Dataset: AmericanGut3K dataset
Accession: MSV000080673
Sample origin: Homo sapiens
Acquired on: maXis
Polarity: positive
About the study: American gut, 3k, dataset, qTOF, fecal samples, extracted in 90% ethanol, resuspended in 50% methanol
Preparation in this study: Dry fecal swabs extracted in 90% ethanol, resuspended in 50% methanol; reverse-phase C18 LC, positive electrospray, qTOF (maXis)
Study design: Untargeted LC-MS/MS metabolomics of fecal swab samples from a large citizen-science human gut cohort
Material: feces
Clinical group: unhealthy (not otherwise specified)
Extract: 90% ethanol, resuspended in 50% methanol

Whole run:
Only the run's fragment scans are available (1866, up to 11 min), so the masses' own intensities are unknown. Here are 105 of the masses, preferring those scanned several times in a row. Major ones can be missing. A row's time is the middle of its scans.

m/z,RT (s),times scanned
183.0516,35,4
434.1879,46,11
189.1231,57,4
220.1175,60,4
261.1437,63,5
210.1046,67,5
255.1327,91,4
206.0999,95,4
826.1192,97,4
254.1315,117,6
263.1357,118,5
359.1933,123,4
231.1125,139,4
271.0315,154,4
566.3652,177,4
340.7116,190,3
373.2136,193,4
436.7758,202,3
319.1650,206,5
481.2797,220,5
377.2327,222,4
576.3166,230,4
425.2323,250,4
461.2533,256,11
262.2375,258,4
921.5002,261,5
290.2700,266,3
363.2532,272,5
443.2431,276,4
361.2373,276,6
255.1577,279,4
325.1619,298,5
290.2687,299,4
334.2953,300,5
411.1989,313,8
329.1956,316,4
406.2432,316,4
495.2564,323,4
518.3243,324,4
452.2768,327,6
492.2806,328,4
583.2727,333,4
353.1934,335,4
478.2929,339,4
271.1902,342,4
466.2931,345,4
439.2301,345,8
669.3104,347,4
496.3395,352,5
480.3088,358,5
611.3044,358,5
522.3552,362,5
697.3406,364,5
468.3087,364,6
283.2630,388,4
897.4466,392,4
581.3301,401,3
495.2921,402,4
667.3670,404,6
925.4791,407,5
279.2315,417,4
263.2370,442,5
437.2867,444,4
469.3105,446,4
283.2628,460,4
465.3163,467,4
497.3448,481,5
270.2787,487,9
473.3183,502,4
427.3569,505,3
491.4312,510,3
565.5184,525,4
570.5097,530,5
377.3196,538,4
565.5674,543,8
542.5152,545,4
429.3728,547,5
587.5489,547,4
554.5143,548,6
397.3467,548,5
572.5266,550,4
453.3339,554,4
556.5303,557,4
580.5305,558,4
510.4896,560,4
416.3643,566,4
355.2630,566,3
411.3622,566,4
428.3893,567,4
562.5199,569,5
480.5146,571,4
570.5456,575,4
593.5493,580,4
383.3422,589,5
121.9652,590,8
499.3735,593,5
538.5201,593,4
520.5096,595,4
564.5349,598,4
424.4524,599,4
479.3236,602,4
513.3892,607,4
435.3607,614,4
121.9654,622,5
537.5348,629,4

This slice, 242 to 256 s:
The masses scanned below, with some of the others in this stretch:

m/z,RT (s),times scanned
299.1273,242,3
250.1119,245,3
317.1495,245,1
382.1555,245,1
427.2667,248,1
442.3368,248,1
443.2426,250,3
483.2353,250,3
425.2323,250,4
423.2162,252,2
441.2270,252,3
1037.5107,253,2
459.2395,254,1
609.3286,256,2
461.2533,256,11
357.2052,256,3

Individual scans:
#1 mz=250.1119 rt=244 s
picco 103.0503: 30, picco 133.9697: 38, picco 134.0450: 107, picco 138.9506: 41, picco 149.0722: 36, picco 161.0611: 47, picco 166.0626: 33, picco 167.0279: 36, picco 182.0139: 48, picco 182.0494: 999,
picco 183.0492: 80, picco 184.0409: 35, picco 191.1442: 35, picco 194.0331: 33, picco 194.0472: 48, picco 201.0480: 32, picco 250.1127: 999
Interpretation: Likely formula C11H15N5S ([M+H]+, ion C11H16N5S+). This scan alone may not settle the call. (p = 0.71).
Chance of each structure for C11H15N5S [M+H]+: N-(3-methylbut-2-enyl)-2-methylsulfanyl-7H-purin-6-amine, CSc1nc(NCC=C(C)C)c2[nH]cnc2n1, p=17% | something else, p=83%
Peak formulas, by exact mass: 250.1127: C11H16N5S+ (precursor) | 182.0494: C6H8N5S+ (loss of C5H8) | 134.0450: C5H4N5+ (loss of C6H12S)

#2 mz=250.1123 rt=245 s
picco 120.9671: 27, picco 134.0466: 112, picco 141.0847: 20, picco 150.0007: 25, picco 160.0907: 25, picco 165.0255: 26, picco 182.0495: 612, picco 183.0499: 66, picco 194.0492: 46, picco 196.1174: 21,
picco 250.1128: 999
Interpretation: Likely formula C11H15N5S ([M+H]+, ion C11H16N5S+). This scan alone may not settle the call. (p = 0.71).
Chance of each structure for C11H15N5S [M+H]+: N-(3-methylbut-2-enyl)-2-methylsulfanyl-7H-purin-6-amine, CSc1nc(NCC=C(C)C)c2[nH]cnc2n1, p=17% | something else, p=83%
Peak formulas, by exact mass: 250.1128: C11H16N5S+ (precursor) | 194.0492: C7H8N5S+ (loss of C4H8) | 182.0495: C6H8N5S+ (loss of C5H8) | 134.0466: C5H4N5+ (loss of C6H12S)

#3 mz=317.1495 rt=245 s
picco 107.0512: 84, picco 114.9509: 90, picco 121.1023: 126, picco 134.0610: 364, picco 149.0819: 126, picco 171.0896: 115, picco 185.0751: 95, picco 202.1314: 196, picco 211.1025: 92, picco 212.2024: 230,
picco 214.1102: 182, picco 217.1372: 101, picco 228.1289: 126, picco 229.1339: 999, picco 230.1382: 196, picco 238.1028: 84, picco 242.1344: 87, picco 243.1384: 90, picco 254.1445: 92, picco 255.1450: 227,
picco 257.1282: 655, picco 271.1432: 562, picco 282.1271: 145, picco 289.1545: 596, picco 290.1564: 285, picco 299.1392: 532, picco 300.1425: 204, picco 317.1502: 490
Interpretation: Likely formula C17H20N2O4 ([M+H]+, ion C17H21N2O4+). (p = 0.85).
Peak formulas, by exact mass: 317.1502: C17H21N2O4+ (precursor) | 299.1392: C17H19N2O3+ (loss of H2O) | 289.1545: C16H21N2O3+ (loss of CO) | 271.1432: C16H19N2O2+ (loss of CH2O2) | 257.1282: C15H17N2O2+ (loss of C2H4O2) | 243.1384: C16H19O2+ (loss of CH2N2O2) | 229.1339: C14H17N2O+ (loss of C3H4O3) | 214.1102: C13H14N2O+•

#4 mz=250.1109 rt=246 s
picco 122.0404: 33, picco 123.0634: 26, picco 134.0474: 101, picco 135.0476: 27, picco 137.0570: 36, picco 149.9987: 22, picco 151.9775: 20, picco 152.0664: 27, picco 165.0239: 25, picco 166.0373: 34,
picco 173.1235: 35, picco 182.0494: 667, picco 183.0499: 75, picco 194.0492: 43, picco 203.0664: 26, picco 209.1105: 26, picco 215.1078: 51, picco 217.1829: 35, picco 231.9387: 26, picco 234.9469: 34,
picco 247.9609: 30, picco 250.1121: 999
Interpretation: Ion formula probably C11H16N5S+. This scan alone may not settle the call. (p = 0.72).
Chance of each structure for C11H15N5S [M+H]+: N-(3-methylbut-2-enyl)-2-methylsulfanyl-7H-purin-6-amine, CSc1nc(NCC=C(C)C)c2[nH]cnc2n1, p=17% | something else, p=83%
Peak formulas, by exact mass: 250.1121: C11H16N5S+ (precursor) | 194.0492: C7H8N5S+ (loss of C4H8) | 182.0494: C6H8N5S+ (loss of C5H8)

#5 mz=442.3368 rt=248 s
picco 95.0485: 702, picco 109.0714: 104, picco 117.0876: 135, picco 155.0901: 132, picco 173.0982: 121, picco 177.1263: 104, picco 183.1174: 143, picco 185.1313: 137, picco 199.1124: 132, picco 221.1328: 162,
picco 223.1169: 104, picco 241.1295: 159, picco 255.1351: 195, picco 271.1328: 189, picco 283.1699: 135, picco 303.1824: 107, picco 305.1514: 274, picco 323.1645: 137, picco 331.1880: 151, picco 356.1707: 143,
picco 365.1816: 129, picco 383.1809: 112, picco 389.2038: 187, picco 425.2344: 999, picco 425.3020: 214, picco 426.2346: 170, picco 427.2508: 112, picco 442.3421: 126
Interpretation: Ion formula probably C21H48NO8+. This scan alone may not settle the call. Much of the strong signal is not assigned to this ion.

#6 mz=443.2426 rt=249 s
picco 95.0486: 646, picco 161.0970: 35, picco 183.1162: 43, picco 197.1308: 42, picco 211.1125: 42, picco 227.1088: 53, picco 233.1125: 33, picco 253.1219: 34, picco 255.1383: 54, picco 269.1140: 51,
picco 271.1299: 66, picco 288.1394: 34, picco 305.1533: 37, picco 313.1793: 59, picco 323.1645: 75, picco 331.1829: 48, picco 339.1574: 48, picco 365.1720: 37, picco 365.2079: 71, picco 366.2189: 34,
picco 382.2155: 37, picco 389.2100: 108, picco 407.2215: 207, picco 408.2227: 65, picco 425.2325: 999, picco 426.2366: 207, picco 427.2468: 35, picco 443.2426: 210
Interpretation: Composition C26H35O6+; not identified further. (p = 0.94).
Peak formulas, by exact mass: 443.2426: C26H35O6+ (precursor) | 425.2325: C26H33O5+ (loss of H2O) | 407.2215: C26H31O4+ (loss of 2 H2O) | 389.2100: C26H29O3+ (loss of 3 H2O) | 339.1574: C21H23O4+ (loss of C5H12O2) | 323.1645: C21H23O3+ (loss of C5H12O3) | 313.1793: C20H25O3+ (loss of C6H10O3) | 255.1383: C17H19O2+ (loss of C9H16O4) | 183.1162: C14H15+ | 95.0486: C6H7O+

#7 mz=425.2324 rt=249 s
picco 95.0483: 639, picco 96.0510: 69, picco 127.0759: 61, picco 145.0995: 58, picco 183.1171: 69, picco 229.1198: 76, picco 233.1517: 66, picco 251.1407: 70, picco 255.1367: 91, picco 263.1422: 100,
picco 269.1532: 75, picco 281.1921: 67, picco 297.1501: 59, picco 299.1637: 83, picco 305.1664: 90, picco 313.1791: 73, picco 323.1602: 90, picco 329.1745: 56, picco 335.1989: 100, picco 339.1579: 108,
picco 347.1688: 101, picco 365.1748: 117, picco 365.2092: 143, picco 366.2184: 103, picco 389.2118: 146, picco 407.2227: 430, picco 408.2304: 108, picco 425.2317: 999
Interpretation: Composition C26H33O5+; not identified further. (p = 0.90).
Peak formulas, by exact mass: 425.2317: C26H33O5+ (precursor) | 408.2304: C26H32O4+• | 407.2227: C26H31O4+ (loss of H2O) | 389.2118: C26H29O3+ (loss of 2 H2O) | 366.2184: C24H30O3+• | 365.2092: C24H29O3+ (loss of C2H4O2) | 365.1748: C23H25O4+ (loss of C3H8O) | 339.1579: C21H23O4+ (loss of C5H10O) | 335.1989: C23H27O2+ (loss of C3H6O3) | 329.1745: C20H25O4+ (loss of C6H8O) | 313.1791: C20H25O3+ (loss of C6H8O2) | 299.1637: C19H23O3+ (loss of C7H10O2) | 269.1532: C18H21O2+ (loss of C8H12O3) | 263.1422: C19H19O+ (loss of C7H14O4) | 255.1367: C17H19O2+ (loss of C9H14O3) | 183.1171: C14H15+ | 127.0759: C7H11O2+ | 95.0483: C6H7O+

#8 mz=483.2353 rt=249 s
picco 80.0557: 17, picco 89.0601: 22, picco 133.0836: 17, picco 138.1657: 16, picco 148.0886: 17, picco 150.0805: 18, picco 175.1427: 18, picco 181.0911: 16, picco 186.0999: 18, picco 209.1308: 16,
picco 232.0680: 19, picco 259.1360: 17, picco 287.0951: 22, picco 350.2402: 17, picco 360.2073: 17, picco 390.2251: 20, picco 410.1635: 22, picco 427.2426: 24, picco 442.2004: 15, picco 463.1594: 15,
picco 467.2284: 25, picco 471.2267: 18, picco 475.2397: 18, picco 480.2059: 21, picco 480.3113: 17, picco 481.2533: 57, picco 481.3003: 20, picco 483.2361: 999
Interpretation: Ion formula probably C26H36NaO7+. This ion alone may not settle the call.

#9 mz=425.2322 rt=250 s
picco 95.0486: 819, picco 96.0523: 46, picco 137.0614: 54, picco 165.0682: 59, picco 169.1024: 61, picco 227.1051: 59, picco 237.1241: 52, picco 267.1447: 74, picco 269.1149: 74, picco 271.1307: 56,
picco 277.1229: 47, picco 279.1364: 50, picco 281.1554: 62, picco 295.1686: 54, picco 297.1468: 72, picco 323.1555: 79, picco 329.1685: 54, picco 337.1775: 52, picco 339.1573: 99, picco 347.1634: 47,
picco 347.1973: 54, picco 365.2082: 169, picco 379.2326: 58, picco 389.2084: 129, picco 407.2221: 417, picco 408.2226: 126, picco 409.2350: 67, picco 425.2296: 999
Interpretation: Ion formula probably C26H33O5+. (p = 0.86).
Peak formulas, by exact mass: 425.2296: C26H33O5+ (precursor) | 407.2221: C26H31O4+ (loss of H2O) | 389.2084: C26H29O3+ (loss of 2 H2O) | 347.1634: C23H23O3+ | 339.1573: C21H23O4+ (loss of C5H10O) | 337.1775: C22H25O3+ (loss of C4H8O2) | 297.1468: C19H21O3+ (loss of C7H12O2) | 295.1686: C20H23O2+ (loss of C6H10O3) | 279.1364: C19H19O2+ (loss of C7H14O3) | 277.1229: C19H17O2+ (loss of C7H16O3) | 227.1051: C15H15O2+ (loss of C11H18O3) | 95.0486: C6H7O+

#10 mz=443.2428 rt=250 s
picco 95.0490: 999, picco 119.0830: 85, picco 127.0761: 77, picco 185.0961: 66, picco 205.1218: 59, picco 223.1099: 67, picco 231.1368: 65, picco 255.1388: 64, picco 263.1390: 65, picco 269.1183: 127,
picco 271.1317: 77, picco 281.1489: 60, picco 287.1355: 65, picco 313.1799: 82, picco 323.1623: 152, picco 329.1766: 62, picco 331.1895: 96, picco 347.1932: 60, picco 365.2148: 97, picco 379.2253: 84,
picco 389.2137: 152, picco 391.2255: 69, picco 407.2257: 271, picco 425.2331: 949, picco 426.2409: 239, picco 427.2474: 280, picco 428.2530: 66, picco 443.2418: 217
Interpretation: Composition C26H35O6+; not identified further. (p = 0.94).
Peak formulas, by exact mass: 443.2418: C26H35O6+ (precursor) | 426.2409: C26H34O5+• | 425.2331: C26H33O5+ (loss of H2O) | 379.2253: C25H31O3+ (loss of CH2O2 + H2O) | 331.1895: C20H27O4+ (loss of C6H8O2) | 323.1623: C21H23O3+ (loss of C5H12O3) | 313.1799: C20H25O3+ (loss of C6H10O3) | 271.1317: C17H19O3+ (loss of C9H16O3) | 231.1368: C15H19O2+ | 205.1218: C13H17O2+ | 185.0961: C13H13O+ | 95.0490: C6H7O+

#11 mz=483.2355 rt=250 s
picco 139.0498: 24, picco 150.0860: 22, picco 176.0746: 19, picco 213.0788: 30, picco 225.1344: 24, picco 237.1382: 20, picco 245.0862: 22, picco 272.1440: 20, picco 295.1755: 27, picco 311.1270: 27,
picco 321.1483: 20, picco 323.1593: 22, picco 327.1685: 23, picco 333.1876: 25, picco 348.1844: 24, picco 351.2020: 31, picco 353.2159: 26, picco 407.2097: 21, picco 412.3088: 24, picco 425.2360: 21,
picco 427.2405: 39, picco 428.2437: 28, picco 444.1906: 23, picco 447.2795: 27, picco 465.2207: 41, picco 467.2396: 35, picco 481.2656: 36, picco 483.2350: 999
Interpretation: Ion formula probably C26H36NaO7+. This ion alone may not settle the call.

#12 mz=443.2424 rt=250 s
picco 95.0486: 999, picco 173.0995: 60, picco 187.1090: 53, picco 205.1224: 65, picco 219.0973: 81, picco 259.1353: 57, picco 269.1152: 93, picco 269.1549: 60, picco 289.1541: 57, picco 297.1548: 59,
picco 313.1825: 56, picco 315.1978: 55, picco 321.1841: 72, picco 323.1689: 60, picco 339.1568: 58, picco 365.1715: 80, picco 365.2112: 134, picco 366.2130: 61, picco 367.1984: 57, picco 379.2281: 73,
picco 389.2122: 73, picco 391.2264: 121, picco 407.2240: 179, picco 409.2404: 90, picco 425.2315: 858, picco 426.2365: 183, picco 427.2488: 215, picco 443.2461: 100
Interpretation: Composition C26H35O6+; not identified further. (p = 0.96).
Peak formulas, by exact mass: 443.2461: C26H35O6+ (precursor) | 425.2315: C26H33O5+ (loss of H2O) | 365.2112: C24H29O3+ (loss of C2H6O3) | 339.1568: C21H23O4+ (loss of C5H12O2) | 321.1841: C22H25O2+ (loss of C4H10O4) | 269.1152: C17H17O3+ (loss of C9H18O3) | 205.1224: C13H17O2+ | 95.0486: C6H7O+

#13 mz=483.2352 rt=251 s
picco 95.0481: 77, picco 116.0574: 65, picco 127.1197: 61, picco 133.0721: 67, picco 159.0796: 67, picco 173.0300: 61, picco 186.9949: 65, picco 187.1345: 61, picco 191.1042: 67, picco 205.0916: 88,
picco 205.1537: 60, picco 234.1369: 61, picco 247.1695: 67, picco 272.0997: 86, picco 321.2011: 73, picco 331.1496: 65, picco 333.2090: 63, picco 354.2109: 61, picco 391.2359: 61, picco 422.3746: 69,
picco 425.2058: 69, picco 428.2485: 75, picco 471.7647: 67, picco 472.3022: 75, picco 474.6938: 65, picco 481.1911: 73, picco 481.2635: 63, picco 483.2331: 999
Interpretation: Composition C26H36NaO7+; not identified further. This ion alone may not settle the call.

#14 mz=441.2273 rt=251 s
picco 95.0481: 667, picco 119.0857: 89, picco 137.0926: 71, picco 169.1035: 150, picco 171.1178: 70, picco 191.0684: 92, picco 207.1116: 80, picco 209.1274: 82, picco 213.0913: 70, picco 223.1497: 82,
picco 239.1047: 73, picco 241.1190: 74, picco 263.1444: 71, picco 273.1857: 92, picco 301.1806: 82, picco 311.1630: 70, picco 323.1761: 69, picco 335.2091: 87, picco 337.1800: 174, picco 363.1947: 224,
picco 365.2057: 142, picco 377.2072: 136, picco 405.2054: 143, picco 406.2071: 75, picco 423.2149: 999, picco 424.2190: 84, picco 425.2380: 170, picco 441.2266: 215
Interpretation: Ion formula probably C26H33O6+. (p = 0.61).
Chance of each structure for C26H32O6 [M+H]+: CC1(C)OC(=O)C=CC2(C)C1C(O)C(=O)C1(C)C2CCC2(C)C(c3ccoc3)CC3OC321, p=21% | CC1(C)OC(=O)C=CC2(C)C1CC(=O)C1(C)C3=CCC(C4=CC(=O)OC4O)C3(C)CCC12, p=6% | CC1(C)OC2CC(=O)OCC23C1CC(=O)C1(C)C3CCC2(C)C(c3ccoc3)CC3OC321, p=4% | something else, p=69%
Peak formulas, by exact mass: 441.2266: C26H33O6+ (precursor) | 423.2149: C26H31O5+ (loss of H2O) | 405.2054: C26H29O4+ (loss of 2 H2O) | 363.1947: C24H27O3+ (loss of C2H6O3) | 337.1800: C22H25O3+ (loss of C4H8O3) | 311.1630: C20H23O3+ (loss of C6H10O3) | 301.1806: C19H25O3+ (loss of C7H8O3) | 213.0913: C14H13O2+ | 119.0857: C9H11+ | 95.0481: C6H7O+

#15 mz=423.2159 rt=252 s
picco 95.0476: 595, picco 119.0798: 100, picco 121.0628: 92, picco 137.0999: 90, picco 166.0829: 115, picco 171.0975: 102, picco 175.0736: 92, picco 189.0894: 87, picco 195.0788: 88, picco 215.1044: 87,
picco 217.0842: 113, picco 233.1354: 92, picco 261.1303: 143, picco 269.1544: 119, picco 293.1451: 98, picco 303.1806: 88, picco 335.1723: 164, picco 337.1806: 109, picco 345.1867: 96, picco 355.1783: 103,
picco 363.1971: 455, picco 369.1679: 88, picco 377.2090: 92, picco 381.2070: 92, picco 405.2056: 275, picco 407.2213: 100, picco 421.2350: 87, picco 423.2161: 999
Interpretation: Composition C26H31O5+; not identified further. This scan alone may not settle the call.

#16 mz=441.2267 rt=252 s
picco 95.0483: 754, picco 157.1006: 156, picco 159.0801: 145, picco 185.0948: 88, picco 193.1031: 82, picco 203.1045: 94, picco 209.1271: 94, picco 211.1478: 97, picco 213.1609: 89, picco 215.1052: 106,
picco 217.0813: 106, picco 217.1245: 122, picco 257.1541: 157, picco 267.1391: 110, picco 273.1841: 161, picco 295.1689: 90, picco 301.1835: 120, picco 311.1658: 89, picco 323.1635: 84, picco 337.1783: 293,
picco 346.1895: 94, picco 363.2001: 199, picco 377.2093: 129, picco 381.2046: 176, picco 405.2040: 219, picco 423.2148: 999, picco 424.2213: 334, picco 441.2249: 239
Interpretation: Likely formula C26H32O6 ([M+H]+, ion C26H33O6+). (p = 0.84).
Chance of each structure for C26H32O6 [M+H]+: CC1(C)OC(=O)C=CC2(C)C1C(O)C(=O)C1(C)C2CCC2(C)C(c3ccoc3)CC3OC321, p=7% | CC1(C)OC2CC(=O)OCC23C1CC(=O)C1(C)C3CCC2(C)C(c3ccoc3)CC3OC321, p=4% | something else, p=89%
Peak formulas, by exact mass: 441.2249: C26H33O6+ (precursor) | 424.2213: C26H32O5+• | 423.2148: C26H31O5+ (loss of H2O) | 405.2040: C26H29O4+ (loss of 2 H2O) | 381.2046: C24H29O4+ (loss of C2H4O2) | 377.2093: C25H29O3+ (loss of CH2O2 + H2O) | 337.1783: C22H25O3+ (loss of C4H8O3) | 323.1635: C21H23O3+ (loss of C5H10O3) | 295.1689: C20H23O2+ (loss of C6H10O4) | 273.1841: C18H25O2+ (loss of C8H8O4) | 257.1541: C17H21O2+ (loss of C9H12O4) | 215.1052: C14H15O2+ | 211.1478: C16H19+ | 185.0948: C13H13O+ | 159.0801: C11H11O+ | 157.1006: C12H13+ | 95.0483: C6H7O+

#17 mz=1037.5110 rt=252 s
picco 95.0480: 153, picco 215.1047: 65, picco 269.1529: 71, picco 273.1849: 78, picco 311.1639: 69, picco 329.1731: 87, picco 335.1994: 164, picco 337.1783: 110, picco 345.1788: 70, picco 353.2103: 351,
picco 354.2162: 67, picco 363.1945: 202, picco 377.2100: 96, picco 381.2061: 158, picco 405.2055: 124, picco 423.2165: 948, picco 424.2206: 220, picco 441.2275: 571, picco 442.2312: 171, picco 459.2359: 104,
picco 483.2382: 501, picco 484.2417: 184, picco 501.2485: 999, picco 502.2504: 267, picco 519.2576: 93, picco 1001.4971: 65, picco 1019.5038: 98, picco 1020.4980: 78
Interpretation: Composition C56H77O18+; not identified further. (p = 0.99).
Peak formulas, by exact mass: 519.2576: C28H39O9+ | 501.2485: C28H37O8+ | 483.2382: C28H35O7+ | 459.2359: C26H35O7+ | 441.2275: C26H33O6+ | 423.2165: C26H31O5+ | 405.2055: C26H29O4+ | 381.2061: C24H29O4+ | 377.2100: C25H29O3+ | 363.1945: C24H27O3+ | 353.2103: C23H29O3+ | 337.1783: C22H25O3+ | 335.1994: C23H27O2+ | 329.1731: C20H25O4+ | 311.1639: C20H23O3+ | 273.1849: C18H25O2+ | 269.1529: C18H21O2+ | 95.0480: C6H7O+

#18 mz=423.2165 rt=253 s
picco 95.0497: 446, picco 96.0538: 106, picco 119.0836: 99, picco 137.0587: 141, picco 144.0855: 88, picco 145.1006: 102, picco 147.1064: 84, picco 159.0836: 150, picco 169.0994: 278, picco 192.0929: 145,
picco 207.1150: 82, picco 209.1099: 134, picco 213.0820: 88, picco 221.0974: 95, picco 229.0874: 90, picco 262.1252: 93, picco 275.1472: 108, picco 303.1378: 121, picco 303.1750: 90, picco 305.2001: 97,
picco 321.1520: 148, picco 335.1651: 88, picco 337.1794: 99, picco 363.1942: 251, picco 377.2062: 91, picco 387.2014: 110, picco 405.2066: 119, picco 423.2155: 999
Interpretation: Ion formula probably C26H31O5+.

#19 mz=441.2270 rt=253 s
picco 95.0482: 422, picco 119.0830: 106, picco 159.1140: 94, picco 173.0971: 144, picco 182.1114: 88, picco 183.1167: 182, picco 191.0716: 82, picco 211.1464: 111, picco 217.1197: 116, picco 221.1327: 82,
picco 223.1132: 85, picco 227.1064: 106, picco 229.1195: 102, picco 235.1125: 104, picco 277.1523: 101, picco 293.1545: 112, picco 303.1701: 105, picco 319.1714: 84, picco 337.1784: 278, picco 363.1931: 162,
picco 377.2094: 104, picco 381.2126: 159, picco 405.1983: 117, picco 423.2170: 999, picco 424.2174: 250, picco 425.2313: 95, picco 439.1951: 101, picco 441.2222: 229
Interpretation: Ion formula probably C26H33O6+. (p = 0.80).
Chance of each structure for C26H32O6 [M+H]+: CC1(C)OC(=O)C=CC2(C)C1C(O)C(=O)C1(C)C2CCC2(C)C(c3ccoc3)CC3OC321, p=24% | CC1(C)OC(=O)C=CC2(C)C1CC(=O)C1(C)C3=CCC(C4=CC(=O)OC4O)C3(C)CCC12, p=10% | CC1(C)OC2CC(=O)OCC23C1CC(=O)C1(C)C3CCC2(C)C(c3ccoc3)CC3OC321, p=5% | something else, p=61%
Peak formulas, by exact mass: 441.2222: C26H33O6+ (precursor) | 423.2170: C26H31O5+ (loss of H2O) | 377.2094: C25H29O3+ (loss of CH2O2 + H2O) | 363.1931: C24H27O3+ (loss of C2H6O3) | 337.1784: C22H25O3+ (loss of C4H8O3) | 227.1064: C15H15O2+ | 221.1327: C17H17+ | 183.1167: C14H15+ | 95.0482: C6H7O+

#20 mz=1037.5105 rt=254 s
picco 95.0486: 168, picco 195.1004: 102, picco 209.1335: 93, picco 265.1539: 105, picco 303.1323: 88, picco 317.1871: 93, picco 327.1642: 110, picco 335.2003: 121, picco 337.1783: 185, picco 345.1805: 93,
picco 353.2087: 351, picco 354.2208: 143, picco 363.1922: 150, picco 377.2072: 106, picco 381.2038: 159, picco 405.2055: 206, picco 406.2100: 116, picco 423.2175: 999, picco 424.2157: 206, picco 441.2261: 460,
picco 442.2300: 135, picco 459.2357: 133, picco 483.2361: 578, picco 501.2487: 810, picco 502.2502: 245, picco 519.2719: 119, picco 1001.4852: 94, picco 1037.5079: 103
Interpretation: Composition C56H77O18+; not identified further. (p = 0.99).
Peak formulas, by exact mass: 1037.5079: C56H77O18+ (precursor) | 1001.4852: C56H73O16+ (loss of 2 H2O) | 519.2719: C32H39O6+ | 501.2487: C28H37O8+ | 483.2361: C28H35O7+ | 459.2357: C26H35O7+ | 441.2261: C26H33O6+ | 424.2157: C33H28+• | 423.2175: C26H31O5+ | 405.2055: C26H29O4+ | 381.2038: C24H29O4+ | 353.2087: C23H29O3+ | 337.1783: C22H25O3+ | 335.2003: C23H27O2+ | 327.1642: C13H27O9+ | 195.1004: C11H15O3+ | 95.0486: C6H7O+

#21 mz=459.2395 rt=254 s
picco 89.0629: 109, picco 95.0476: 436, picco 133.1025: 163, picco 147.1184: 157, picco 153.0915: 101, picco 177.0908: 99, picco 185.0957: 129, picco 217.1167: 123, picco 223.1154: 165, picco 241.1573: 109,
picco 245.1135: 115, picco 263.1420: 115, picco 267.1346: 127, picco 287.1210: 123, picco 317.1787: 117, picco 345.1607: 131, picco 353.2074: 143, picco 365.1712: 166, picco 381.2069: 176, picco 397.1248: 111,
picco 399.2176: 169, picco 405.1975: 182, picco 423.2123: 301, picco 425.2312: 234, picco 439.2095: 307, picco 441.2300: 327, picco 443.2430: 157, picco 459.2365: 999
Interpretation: Ion formula probably C26H35O7+. This scan alone may not settle the call.

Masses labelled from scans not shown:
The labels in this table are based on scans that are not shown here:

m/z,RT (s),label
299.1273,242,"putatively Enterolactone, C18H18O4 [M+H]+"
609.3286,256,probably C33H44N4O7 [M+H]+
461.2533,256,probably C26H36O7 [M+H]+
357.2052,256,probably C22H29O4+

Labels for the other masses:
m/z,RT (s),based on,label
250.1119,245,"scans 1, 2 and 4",probably C11H15N5S [M+H]+
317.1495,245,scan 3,probably C17H20N2O4 [M+H]+
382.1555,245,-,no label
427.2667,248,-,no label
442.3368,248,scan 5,tentatively C21H48NO8+ (the spectrum may be mixed)
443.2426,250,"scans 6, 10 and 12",C26H35O6+
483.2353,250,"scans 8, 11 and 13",tentatively C26H36NaO7+
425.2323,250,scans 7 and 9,C26H33O5+
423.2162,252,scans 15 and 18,probably C26H31O5+
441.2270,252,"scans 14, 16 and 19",probably C26H32O6 [M+H]+
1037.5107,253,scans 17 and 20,C56H77O18+
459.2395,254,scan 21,tentatively C26H35O7+